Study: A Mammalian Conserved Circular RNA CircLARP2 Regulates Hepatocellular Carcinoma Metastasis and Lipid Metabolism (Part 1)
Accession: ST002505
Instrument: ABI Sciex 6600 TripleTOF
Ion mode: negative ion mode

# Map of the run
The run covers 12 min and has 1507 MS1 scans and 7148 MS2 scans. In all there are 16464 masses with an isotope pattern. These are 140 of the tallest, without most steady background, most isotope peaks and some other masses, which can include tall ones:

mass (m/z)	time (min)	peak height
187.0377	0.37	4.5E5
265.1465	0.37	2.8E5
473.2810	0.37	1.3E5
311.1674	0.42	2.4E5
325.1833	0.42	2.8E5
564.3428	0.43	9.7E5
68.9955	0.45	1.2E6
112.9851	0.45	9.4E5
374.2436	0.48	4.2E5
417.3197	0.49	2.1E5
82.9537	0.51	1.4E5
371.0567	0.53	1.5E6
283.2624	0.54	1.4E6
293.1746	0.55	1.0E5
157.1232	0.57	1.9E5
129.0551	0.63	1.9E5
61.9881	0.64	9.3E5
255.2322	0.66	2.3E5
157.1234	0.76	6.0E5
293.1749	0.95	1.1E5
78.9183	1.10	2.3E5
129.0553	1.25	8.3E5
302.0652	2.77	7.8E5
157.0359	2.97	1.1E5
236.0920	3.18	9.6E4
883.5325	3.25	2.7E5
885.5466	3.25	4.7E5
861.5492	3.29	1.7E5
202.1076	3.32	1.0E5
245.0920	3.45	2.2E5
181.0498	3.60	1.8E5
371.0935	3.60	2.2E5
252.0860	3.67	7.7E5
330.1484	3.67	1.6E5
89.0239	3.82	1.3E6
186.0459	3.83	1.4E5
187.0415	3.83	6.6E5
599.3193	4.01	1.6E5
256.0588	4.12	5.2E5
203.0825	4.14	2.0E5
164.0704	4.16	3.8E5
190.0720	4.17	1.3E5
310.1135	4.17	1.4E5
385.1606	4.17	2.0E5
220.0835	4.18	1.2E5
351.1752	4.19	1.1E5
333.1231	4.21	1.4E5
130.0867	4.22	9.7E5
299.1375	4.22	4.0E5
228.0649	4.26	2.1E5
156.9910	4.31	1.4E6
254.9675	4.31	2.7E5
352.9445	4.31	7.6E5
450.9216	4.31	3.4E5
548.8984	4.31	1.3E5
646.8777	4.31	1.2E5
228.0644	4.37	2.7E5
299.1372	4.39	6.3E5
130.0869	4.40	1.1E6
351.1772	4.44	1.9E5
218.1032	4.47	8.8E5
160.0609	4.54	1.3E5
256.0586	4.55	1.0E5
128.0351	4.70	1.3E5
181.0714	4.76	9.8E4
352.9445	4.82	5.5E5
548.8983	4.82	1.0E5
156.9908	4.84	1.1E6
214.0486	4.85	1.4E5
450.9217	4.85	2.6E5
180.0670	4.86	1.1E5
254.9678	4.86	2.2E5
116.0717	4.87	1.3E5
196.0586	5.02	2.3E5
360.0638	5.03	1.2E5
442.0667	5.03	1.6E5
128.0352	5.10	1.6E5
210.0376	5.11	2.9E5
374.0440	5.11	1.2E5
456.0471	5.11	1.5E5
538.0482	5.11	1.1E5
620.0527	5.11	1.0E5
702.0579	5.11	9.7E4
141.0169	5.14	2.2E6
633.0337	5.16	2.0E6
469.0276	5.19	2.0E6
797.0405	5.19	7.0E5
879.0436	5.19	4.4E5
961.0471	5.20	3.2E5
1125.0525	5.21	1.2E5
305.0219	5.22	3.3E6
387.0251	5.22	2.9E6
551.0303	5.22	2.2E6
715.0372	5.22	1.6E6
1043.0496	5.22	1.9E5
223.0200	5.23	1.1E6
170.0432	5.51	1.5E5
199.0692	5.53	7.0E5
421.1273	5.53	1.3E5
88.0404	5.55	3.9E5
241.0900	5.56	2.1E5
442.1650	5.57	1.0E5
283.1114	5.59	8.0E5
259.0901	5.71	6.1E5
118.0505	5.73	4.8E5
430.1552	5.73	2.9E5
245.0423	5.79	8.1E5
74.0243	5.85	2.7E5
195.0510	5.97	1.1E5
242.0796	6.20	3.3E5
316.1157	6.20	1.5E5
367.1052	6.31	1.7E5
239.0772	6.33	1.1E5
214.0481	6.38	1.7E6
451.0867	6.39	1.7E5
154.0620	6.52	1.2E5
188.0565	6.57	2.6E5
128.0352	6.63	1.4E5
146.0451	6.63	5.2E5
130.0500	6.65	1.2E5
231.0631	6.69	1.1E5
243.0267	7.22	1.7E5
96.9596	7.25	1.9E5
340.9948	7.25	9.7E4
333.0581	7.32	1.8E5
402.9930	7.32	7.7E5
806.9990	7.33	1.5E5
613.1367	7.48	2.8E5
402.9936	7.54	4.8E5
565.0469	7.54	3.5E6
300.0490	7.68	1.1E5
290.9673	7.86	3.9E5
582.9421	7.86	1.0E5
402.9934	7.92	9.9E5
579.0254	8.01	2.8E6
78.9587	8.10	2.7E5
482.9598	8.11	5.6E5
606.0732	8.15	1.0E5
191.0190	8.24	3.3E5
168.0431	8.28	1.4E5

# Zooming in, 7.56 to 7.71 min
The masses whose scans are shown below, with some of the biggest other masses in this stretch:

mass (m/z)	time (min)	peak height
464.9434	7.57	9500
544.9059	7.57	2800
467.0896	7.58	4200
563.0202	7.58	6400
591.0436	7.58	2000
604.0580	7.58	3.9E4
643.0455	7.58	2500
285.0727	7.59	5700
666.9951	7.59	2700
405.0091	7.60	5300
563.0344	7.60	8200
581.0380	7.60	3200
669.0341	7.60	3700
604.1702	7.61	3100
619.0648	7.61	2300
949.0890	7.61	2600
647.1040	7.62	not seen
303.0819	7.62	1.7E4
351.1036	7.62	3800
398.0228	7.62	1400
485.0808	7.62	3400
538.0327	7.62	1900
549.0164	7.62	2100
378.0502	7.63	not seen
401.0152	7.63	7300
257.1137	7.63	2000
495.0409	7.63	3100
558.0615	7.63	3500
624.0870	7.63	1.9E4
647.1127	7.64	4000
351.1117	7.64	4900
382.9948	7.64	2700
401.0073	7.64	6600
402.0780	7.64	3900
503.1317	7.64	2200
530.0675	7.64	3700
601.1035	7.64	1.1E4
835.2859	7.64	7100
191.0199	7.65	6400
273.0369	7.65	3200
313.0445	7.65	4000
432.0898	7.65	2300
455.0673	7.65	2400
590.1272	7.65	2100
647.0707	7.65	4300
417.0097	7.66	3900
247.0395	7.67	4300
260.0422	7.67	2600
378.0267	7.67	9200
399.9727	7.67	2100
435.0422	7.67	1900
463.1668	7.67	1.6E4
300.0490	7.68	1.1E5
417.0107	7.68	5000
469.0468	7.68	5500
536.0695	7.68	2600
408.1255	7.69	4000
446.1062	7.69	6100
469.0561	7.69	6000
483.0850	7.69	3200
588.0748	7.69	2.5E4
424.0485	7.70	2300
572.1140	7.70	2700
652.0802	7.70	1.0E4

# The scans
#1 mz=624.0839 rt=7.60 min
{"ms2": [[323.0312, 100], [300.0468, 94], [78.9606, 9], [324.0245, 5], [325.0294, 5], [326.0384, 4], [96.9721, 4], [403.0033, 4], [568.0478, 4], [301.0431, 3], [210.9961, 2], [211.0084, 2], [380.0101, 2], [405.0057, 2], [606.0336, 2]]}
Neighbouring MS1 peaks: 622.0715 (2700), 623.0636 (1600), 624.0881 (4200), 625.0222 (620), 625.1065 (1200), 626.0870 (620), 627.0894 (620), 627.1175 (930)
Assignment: Ranked ion formulas (unconfirmed): C17H28N3O18P2-, score 0.34.

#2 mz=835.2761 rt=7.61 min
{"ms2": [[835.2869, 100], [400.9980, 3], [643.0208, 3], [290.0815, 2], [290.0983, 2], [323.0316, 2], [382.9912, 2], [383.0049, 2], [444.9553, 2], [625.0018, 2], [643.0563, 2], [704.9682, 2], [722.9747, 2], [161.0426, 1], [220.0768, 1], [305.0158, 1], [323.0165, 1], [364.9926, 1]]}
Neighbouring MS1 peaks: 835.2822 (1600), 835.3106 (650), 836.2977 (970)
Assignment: C31H51N2O24-; most likely C31H52N2O24 as [M-H]-. No structure assigned. A better scan would help confirm this. Confidence 0.73.
Structure candidates for C31H52N2O24 [M-H]-, most likely first: beta-GalpNAc-(1->4)-[alpha-Neup5Ac-(2->3)]-Galp-(1->4)-Glcp, CC(=O)NC1C(OC2C(CO)OC(OC3C(CO)OC(O)C(O)C3O)C(O)C2OC2(C(=O)O)CC(O)C(NC(C)=O)C(C(O)C(O)CO)O2)OC(CO)C(O)C1O (0.04); alpha-Neup5Ac-(2->3)-Galp-(1->4)-GlcpNAc-(1->2)-Manp, CC(=O)NC1C(OC2C(O)OC(CO)C(O)C2O)OC(CO)C(OC2OC(CO)C(O)C(OC3(C(=O)O)CC(O)C(NC(C)=O)C(C(O)C(O)CO)O3)C2O)C1O (0.03); CC(=O)NC1C(O)CC(OC2C(OC3C(O)C(CO)OC(OC4C(O)C(O)OC(CO)C4O)C3NC(C)=O)OC(CO)C(O)C2O)(C(=O)O)OC1C(O)C(O)CO (0.03); CC(=O)NC1C(OC2CC(OC3C(OC4C(CO)OC(O)C(O)C4O)OC(CO)C(O)C3O)(C(=O)O)OC(C(O)C(O)CO)C2NC(C)=O)OC(CO)C(O)C1O (0.03); not listed (0.87)
Peak assignments: m/z 835.2869 precursor; m/z 305.0158 C10H9O11-; m/z 290.0983 C22H12N-; m/z 290.0815 C18H12NO3-; m/z 220.0768 C15H10NO-

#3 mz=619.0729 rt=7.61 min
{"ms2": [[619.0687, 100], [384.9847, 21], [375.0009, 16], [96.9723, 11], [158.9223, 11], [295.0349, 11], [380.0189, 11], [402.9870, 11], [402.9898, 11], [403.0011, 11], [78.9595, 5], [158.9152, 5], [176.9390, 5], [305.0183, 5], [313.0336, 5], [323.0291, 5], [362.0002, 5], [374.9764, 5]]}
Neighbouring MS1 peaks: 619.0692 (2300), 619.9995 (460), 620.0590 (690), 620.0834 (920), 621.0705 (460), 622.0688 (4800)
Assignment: C17H25N4O17P2-; most likely C17H26N4O17P2 as [M-H]-. No structure assigned. Confidence 0.75.
Structure candidates for C17H26N4O17P2 [M-H]-, most likely first: CC(=O)NC1C(OP(=O)(O)OP(=O)(O)OCC2OC(n3ccc(=O)[nH]c3=O)C(O)C2O)OC(C(=O)O)C(O)C1N (0.38); CC(=O)NC1C(OP(=O)(O)OP(=O)(O)OCC2OC(n3ccc(=O)[nH]c3=O)C(O)C2O)OC(C(N)=O)C(O)C1O (0.21); not listed (0.41)
Peak assignments: m/z 619.0687 precursor; m/z 78.9595 O3P-

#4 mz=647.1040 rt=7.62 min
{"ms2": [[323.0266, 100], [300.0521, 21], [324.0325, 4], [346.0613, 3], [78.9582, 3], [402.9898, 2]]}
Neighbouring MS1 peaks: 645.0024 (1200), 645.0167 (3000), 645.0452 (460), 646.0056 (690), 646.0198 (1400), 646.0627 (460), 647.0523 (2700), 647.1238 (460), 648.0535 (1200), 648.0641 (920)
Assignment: The ion is C17H33N2O20P2-. This ion alone may not settle the call. Confidence 0.94.
Peak assignments: m/z 300.0521 C15H10NO6-

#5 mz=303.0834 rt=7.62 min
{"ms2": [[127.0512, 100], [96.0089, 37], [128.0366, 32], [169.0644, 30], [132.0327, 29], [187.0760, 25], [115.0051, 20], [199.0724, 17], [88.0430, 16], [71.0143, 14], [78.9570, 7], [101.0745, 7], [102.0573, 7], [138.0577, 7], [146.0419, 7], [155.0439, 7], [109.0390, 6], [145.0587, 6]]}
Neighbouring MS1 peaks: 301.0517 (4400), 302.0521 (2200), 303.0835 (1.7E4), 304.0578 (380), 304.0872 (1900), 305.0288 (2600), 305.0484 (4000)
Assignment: [M-H]- of C11H16N2O8; probably spaglumic acid, CC(=O)NC(CC(=O)O)C(=O)NC(CCC(=O)O)C(=O)O or a near isomer. Confidence 0.83. Likely class: Carboxylic acids and derivatives. A better scan would help confirm this.
Peak assignments: m/z 199.0724 C8H11N2O4-; m/z 128.0366 C5H6NO3-; m/z 127.0512 C5H7N2O2-; m/z 115.0051 C4H3O4-; m/z 109.0390 C5H5N2O-; m/z 102.0573 C4H8NO2-; m/z 96.0089 C4H2NO2-; m/z 71.0143 C3H3O2-

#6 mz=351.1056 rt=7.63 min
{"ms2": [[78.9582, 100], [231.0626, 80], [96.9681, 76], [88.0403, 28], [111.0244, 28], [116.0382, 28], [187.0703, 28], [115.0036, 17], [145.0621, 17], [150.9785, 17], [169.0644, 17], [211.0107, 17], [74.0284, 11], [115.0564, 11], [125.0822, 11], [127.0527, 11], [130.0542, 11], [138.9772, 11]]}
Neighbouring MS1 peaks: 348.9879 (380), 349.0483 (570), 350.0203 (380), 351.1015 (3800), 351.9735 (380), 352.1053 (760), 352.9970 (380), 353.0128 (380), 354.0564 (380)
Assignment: Low-mass fragments fit 115.0036 C4H3O4-, 88.0403 C3H6NO2-.

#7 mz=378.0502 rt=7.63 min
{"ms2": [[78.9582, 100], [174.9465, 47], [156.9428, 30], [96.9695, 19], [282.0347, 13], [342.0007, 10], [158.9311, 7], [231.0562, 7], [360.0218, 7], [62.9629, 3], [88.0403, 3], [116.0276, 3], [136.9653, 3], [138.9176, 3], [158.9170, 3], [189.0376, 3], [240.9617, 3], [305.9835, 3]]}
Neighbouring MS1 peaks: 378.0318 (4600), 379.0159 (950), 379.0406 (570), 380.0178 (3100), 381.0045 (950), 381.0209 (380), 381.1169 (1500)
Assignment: Reads as inorganic or metal-containing ion. Confidence 0.65.

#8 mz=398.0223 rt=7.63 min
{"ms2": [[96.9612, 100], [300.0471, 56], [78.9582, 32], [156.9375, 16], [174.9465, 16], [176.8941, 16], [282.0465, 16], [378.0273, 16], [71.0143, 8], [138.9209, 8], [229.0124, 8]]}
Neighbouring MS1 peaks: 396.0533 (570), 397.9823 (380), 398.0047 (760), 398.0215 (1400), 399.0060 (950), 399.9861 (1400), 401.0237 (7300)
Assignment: Reads as inorganic or metal-containing ion. Confidence 0.80.

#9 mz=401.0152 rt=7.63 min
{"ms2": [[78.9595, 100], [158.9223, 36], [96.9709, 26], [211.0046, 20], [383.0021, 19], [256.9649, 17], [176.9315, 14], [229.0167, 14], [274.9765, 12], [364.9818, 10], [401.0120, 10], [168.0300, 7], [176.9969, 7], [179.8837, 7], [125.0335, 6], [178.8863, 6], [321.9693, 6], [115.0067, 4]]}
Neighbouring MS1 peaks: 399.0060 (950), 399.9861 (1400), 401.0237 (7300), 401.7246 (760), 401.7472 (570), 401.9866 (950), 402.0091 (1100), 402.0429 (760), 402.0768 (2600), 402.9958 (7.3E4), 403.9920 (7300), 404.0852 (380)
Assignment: Reads as inorganic or metal-containing ion. A better scan would help confirm this. Confidence 0.64.

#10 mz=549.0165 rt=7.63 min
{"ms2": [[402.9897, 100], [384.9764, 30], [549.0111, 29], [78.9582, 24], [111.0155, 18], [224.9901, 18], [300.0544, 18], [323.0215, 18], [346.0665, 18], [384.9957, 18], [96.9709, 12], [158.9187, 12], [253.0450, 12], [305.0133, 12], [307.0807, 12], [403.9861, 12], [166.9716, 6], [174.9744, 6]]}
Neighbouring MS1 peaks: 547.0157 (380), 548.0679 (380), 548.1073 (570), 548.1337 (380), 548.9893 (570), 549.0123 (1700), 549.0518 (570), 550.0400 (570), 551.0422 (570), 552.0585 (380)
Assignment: Best ion formula, uncertain: C14H19N2O17P2-. Confidence 0.61.
Structure candidates for C14H20N2O17P2 [M-H]-, most likely first: O=C(O)C1OC(OP(=O)(O)OP(=O)(O)OCC2OC(n3ccc(=O)[nH]c3=O)C(O)C2O)C(O)C1O (in silico) (0.11); not listed (0.89)
Peak assignments: m/z 549.0111 precursor; m/z 307.0807 C10H15N2O9-; m/z 96.9709 H2O4P-; m/z 78.9582 O3P-

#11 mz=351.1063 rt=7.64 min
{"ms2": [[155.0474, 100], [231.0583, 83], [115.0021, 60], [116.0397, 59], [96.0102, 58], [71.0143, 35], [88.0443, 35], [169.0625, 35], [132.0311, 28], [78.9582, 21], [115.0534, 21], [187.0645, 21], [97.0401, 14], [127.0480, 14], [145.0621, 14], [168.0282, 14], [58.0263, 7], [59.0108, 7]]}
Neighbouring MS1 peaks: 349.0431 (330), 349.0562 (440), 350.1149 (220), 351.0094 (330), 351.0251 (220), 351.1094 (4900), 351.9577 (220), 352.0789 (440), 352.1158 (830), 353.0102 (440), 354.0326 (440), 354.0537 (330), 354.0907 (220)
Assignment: Low-mass fragments fit 115.0021 C4H3O4-, 96.0102 C4H2NO2-, 71.0143 C3H3O2-.

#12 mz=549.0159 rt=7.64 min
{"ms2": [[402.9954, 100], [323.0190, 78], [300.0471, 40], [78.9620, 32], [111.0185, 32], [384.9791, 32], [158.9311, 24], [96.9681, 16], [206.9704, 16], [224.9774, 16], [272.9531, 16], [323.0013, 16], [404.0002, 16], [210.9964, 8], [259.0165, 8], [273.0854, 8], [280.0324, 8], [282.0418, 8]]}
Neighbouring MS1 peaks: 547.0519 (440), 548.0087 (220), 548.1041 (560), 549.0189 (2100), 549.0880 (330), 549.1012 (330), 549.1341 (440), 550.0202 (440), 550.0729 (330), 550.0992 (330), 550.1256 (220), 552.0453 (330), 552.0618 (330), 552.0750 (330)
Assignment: C14H19N2O17P2-; most likely C14H20N2O17P2 as [M-H]-. No structure assigned. Confidence 0.72. Likely class: Pyrimidine nucleotides.
Structure candidates for C14H20N2O17P2 [M-H]-, most likely first: O=C(O)C1OC(OP(=O)(O)OP(=O)(O)OCC2OC(n3ccc(=O)[nH]c3=O)C(O)C2O)C(O)C1O (in silico) (0.11); O=C(O)C1(O)COC(OP(=O)(O)OP(=O)(O)OCC2OC(n3ccc(=O)[nH]c3=O)C(O)C2O)C1O (in silico) (0.03); not listed (0.86)
Peak assignments: m/z 300.0471 C8H15NO9P-; m/z 206.9704 C5H4O7P-; m/z 111.0185 C4H3N2O2-; m/z 96.9681 H2O4P-

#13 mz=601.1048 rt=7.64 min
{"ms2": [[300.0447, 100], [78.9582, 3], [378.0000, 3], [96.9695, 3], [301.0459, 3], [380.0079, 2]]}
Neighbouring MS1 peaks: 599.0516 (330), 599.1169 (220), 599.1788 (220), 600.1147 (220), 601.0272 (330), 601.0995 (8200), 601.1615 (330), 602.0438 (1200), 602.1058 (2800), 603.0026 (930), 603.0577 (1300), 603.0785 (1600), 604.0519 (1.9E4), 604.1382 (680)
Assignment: The ion is C16H31N2O18P2-. Confidence 0.98. Likely class: Organooxygen compounds.
Peak assignments: m/z 300.0447 C15H11NO4P-

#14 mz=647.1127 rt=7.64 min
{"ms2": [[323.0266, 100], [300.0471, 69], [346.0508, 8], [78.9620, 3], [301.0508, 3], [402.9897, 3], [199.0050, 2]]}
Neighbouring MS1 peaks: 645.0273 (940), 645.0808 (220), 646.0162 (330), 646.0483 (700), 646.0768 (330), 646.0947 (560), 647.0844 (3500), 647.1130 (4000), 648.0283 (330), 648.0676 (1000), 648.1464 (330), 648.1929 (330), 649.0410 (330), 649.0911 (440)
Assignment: The ion is C17H33N2O20P2-. This ion alone may not settle the call. Confidence 0.96.
Peak assignments: m/z 300.0471 C8H15NO9P-

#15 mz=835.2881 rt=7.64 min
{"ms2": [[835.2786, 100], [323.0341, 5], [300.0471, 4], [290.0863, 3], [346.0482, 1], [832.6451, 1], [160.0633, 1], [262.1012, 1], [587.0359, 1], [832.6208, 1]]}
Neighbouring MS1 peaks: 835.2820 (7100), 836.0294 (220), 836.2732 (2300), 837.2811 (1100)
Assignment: C31H51N2O24-; most likely C31H52N2O24 as [M-H]-. No structure assigned. A better scan would help confirm this. Confidence 0.73.
Structure candidates for C31H52N2O24 [M-H]-, most likely first: beta-GalpNAc-(1->4)-[alpha-Neup5Ac-(2->3)]-Galp-(1->4)-Glcp, CC(=O)NC1C(OC2C(CO)OC(OC3C(CO)OC(O)C(O)C3O)C(O)C2OC2(C(=O)O)CC(O)C(NC(C)=O)C(C(O)C(O)CO)O2)OC(CO)C(O)C1O (0.04); alpha-Neup5Ac-(2->3)-Galp-(1->4)-GlcpNAc-(1->2)-Manp, CC(=O)NC1C(OC2C(O)OC(CO)C(O)C2O)OC(CO)C(OC2OC(CO)C(O)C(OC3(C(=O)O)CC(O)C(NC(C)=O)C(C(O)C(O)CO)O3)C2O)C1O (0.03); CC(=O)NC1C(O)CC(OC2C(OC3C(O)C(CO)OC(OC4C(O)C(O)OC(CO)C4O)C3NC(C)=O)OC(CO)C(O)C2O)(C(=O)O)OC1C(O)C(O)CO (0.03); CC(=O)NC1C(OC2CC(OC3C(OC4C(CO)OC(O)C(O)C4O)OC(CO)C(O)C3O)(C(=O)O)OC(C(O)C(O)CO)C2NC(C)=O)OC(CO)C(O)C1O (0.03); not listed (0.87)
Peak assignments: m/z 835.2786 precursor; m/z 587.0359 C13H19N2O24-; m/z 290.0863 C11H16NO8-

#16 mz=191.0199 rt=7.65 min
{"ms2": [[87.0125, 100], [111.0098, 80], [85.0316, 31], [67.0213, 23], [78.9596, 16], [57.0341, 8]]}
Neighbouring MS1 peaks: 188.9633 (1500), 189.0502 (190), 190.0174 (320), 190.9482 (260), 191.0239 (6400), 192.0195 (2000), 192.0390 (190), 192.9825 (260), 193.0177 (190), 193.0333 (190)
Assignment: The ion is C6H7O7-. A better scan would help confirm this. Some main peaks are unassigned, so the spectrum may be mixed.

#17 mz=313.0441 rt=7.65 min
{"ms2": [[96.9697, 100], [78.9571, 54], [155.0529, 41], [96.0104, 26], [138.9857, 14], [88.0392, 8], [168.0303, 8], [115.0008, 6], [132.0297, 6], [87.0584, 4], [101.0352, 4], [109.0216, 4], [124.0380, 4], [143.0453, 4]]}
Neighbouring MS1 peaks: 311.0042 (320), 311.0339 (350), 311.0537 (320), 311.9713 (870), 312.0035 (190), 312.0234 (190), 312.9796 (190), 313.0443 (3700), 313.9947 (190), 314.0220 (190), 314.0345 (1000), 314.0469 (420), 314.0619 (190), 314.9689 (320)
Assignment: C8H14N2O9P-; most likely C8H15N2O9P as [M-H]-. No structure assigned. Confidence 0.81.
Structure candidates for C8H15N2O9P [M-H]-, most likely first: Phosphoribosyl-N-formylglycineamide, O=CNCC(=O)NC1OC(COP(=O)(O)O)C(O)C1O (0.38); NC(=O)CNC(=O)C1OC(COP(=O)(O)O)C(O)C1O (0.08); O=CNCC(=O)NC1OCC(O)C(O)C1OP(=O)(O)O (0.03); not listed (0.51)
Peak assignments: m/z 168.0303 C7H6NO4-; m/z 132.0297 C4H6NO4-; m/z 96.9697 H2O4P-; m/z 96.0104 C4H2NO2-; m/z 88.0392 C3H6NO2-

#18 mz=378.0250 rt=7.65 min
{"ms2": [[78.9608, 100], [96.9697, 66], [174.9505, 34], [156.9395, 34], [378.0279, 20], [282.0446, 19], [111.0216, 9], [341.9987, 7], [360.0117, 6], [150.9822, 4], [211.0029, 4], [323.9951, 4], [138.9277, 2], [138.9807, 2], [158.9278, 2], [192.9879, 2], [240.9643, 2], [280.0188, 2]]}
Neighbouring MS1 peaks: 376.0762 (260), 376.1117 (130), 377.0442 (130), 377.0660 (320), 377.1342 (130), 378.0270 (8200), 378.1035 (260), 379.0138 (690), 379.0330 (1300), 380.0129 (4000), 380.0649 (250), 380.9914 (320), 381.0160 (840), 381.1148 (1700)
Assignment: Reads as inorganic or metal-containing ion. Confidence 0.80.

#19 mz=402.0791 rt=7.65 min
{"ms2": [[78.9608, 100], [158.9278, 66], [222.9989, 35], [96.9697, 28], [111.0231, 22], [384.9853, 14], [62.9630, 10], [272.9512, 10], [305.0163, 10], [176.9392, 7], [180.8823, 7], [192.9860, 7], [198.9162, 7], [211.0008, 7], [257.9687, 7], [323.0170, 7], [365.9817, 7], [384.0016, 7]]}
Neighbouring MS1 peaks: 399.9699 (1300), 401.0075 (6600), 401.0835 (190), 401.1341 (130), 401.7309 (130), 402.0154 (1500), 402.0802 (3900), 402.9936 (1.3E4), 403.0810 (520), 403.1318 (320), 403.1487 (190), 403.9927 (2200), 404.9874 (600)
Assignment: Reads as inorganic or metal-containing ion. Confidence 0.80.

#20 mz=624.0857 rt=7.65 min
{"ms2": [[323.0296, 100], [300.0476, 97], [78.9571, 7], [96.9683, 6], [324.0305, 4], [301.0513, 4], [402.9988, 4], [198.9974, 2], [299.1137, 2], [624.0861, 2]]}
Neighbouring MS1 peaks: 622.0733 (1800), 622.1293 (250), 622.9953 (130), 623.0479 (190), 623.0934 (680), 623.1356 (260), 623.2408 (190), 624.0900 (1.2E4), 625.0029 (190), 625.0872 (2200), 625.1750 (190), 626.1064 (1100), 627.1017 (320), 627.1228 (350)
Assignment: Ranked ion formulas (unconfirmed): C17H28N3O18P2-, score 0.88. The first would be C17H29N3O18P2 as [M-H]-.

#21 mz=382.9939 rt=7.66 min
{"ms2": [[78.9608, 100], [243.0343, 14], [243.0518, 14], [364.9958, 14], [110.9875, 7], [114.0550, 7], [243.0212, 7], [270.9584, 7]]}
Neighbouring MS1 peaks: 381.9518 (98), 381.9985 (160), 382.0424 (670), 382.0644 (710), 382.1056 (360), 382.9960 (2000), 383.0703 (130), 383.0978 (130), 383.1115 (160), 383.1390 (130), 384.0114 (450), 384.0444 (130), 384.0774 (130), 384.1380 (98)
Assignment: Ranked ion formulas (unconfirmed): C15H12ClN2O4S2-, score 0.14.

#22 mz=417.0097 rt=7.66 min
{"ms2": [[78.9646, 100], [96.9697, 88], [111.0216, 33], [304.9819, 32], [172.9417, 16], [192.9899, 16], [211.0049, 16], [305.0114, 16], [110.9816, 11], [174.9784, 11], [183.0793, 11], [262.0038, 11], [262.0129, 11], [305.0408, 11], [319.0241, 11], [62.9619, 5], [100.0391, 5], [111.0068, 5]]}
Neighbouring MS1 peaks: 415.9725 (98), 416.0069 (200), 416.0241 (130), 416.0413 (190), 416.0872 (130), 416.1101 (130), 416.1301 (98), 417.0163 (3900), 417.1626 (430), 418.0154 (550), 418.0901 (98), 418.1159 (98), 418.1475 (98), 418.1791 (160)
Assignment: The ion is C10H15N2O12P2-. A better scan would help confirm this. Confidence 0.92.
Peak assignments: m/z 262.0129 C8H9NO7P-; m/z 211.0049 C4H9N2O4P2-; m/z 192.9899 C5H6O6P-; m/z 183.0793 C8H11N2O3-; m/z 174.9784 C5H4O5P-; m/z 172.9417 CH3O6P2-; m/z 100.0391 C4H6NO2-; m/z 96.9697 H2O4P-

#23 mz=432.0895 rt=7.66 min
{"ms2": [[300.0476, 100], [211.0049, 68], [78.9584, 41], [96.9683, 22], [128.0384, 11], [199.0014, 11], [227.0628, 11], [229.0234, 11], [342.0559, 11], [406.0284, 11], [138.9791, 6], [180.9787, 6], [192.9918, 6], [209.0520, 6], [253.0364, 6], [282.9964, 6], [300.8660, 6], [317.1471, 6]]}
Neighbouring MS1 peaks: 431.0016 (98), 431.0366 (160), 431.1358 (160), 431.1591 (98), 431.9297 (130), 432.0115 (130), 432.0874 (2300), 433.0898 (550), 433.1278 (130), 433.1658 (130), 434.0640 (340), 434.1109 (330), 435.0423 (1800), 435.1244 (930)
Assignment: C13H23NO13P-; most likely C13H24NO13P as [M-H]-. No structure assigned. Confidence 0.92. Likely class: Organooxygen compounds.
Peak assignments: m/z 300.0476 C8H15NO9P-; m/z 253.0364 C11H9O7-; m/z 192.9918 C5H6O6P-; m/z 138.9791 C2H4O5P-; m/z 96.9683 H2O4P-; m/z 78.9584 O3P-

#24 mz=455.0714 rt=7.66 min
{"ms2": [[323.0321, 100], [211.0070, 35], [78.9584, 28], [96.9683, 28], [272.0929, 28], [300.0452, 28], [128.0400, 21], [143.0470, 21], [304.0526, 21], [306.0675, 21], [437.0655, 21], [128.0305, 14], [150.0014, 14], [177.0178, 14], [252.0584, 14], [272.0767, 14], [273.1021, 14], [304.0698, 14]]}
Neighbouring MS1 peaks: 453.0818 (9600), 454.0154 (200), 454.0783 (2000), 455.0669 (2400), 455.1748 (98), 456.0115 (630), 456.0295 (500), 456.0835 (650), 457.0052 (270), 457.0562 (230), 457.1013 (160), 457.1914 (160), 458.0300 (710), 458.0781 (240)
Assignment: Best ion formula, uncertain: C14H20N2O13P-. A better scan would help confirm this. Confidence 0.72.
Peak assignments: m/z 304.0698 C11H14NO9-; m/z 272.0767 C11H14NO7-; m/z 96.9683 H2O4P-; m/z 78.9584 O3P-

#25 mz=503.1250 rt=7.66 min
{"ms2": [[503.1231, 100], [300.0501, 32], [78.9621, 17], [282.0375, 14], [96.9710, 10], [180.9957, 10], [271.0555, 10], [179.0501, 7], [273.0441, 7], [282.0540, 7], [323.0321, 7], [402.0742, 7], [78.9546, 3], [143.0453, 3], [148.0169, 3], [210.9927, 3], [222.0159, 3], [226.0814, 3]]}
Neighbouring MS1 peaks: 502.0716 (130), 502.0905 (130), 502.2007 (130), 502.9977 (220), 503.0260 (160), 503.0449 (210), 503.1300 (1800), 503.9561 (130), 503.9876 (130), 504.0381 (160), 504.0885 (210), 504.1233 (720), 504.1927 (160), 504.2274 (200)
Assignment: C16H28N2O14P-; most likely C16H29N2O14P as [M-H]-. No structure assigned. Confidence 0.90. Likely class: Organooxygen compounds. A better scan would help confirm this.
Structure candidates for C16H29N2O14P [M-H]-, most likely first: diacetylchitobiose-6'-phosphate, CC(=O)NC1C(O)OC(CO)C(OC2OC(COP(=O)(O)O)C(O)C(O)C2NC(C)=O)C1O (0.07); alpha-ManpAc-(1-P-6)-ManpAc, CC(=O)NC1C(O)OC(COP(=O)(O)OC2OC(CO)C(O)C(O)C2NC(C)=O)C(O)C1O (0.04); not listed (0.89)
Peak assignments: m/z 503.1231 precursor; m/z 323.0321 C14H12O7P-; m/z 300.0501 C8H15NO9P-; m/z 282.0375 C8H13NO8P-; m/z 222.0159 C6H9NO6P-; m/z 210.9927 C7H4N2O4P-; m/z 179.0501 C13H7O-; m/z 148.0169 C4H7NO3P-; m/z 143.0453 C5H7N2O3-; m/z 96.9710 H2O4P-

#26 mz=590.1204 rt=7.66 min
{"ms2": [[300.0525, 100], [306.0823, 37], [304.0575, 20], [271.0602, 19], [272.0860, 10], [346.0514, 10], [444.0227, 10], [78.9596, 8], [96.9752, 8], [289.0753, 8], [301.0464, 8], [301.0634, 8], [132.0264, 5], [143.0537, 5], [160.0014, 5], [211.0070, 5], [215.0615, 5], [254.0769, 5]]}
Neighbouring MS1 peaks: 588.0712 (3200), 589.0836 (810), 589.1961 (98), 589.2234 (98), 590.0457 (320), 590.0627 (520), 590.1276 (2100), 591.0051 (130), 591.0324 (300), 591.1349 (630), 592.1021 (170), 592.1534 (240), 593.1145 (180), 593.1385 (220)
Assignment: Best ion formula, uncertain: C19H25N7O13P-. This ion alone may not settle the call. Confidence 0.56.
Peak assignments: m/z 78.9596 O3P-

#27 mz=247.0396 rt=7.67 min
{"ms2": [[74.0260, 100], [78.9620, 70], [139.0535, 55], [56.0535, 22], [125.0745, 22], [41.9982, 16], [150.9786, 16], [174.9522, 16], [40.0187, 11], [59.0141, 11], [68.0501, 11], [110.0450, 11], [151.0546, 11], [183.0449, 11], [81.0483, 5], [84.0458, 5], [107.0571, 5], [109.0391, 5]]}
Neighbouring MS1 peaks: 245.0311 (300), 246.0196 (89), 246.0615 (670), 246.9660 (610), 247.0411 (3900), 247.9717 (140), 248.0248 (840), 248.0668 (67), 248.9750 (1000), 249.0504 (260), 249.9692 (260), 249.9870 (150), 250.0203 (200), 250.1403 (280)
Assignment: C8H11N2O5S-; most likely C8H12N2O5S as [M-H]-. No structure assigned.

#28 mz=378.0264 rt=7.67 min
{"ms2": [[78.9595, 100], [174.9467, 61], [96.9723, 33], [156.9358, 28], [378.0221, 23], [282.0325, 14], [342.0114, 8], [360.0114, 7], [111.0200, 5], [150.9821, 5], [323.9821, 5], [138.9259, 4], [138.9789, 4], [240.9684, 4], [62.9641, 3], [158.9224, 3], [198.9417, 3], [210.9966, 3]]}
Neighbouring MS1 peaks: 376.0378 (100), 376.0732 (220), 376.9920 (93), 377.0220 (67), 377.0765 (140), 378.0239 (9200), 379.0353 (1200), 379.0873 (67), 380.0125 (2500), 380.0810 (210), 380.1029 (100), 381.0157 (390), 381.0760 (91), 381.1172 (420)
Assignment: Reads as inorganic or metal-containing ion. Confidence 0.80.

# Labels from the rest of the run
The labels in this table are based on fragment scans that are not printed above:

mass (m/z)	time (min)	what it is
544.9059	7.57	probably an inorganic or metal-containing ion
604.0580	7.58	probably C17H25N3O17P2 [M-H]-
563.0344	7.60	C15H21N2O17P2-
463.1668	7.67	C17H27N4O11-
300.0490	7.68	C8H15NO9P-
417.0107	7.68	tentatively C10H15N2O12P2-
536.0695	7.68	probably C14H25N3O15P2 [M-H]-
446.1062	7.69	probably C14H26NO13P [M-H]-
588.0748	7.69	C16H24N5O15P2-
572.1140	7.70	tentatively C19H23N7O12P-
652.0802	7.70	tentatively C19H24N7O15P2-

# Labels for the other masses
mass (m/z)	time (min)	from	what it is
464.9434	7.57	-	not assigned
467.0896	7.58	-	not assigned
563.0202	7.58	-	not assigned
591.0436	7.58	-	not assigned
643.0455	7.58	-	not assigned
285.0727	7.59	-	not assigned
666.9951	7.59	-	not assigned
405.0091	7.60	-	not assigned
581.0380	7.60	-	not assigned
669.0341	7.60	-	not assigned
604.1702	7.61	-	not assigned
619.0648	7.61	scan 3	probably C17H26N4O17P2 [M-H]-
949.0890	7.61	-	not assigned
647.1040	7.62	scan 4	probably C17H33N2O20P2- (not in the survey scan, so doubtful)
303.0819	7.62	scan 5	likely spaglumic acid or an isomer, C11H16N2O8 [M-H]-
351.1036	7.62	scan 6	not assigned
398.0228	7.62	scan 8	probably an inorganic or metal-containing ion
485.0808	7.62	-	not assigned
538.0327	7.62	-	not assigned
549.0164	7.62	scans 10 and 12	probably C14H20N2O17P2 [M-H]-
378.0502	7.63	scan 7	probably an inorganic or metal-containing ion (not in the survey scan, so doubtful)
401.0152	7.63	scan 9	probably an inorganic or metal-containing ion
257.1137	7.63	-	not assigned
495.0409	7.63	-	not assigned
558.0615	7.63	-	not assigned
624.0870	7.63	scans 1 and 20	not assigned
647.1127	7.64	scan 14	probably C17H33N2O20P2-
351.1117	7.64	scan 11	not assigned
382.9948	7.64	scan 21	not assigned
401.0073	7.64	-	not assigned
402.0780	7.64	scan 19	probably an inorganic or metal-containing ion
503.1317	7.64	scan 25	probably C16H29N2O14P [M-H]-
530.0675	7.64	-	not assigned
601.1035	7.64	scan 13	C16H31N2O18P2-
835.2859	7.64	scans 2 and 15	probably C31H52N2O24 [M-H]-
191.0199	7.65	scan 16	probably C6H7O7- (the spectrum may be mixed)
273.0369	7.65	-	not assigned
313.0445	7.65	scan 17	probably C8H15N2O9P [M-H]-
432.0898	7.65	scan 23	probably C13H24NO13P [M-H]-
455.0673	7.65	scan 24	tentatively C14H20N2O13P-
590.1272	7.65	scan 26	tentatively C19H25N7O13P-
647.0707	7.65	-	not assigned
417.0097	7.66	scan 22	probably C10H15N2O12P2-
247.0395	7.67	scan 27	probably C8H12N2O5S [M-H]-
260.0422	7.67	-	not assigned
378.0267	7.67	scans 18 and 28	probably an inorganic or metal-containing ion
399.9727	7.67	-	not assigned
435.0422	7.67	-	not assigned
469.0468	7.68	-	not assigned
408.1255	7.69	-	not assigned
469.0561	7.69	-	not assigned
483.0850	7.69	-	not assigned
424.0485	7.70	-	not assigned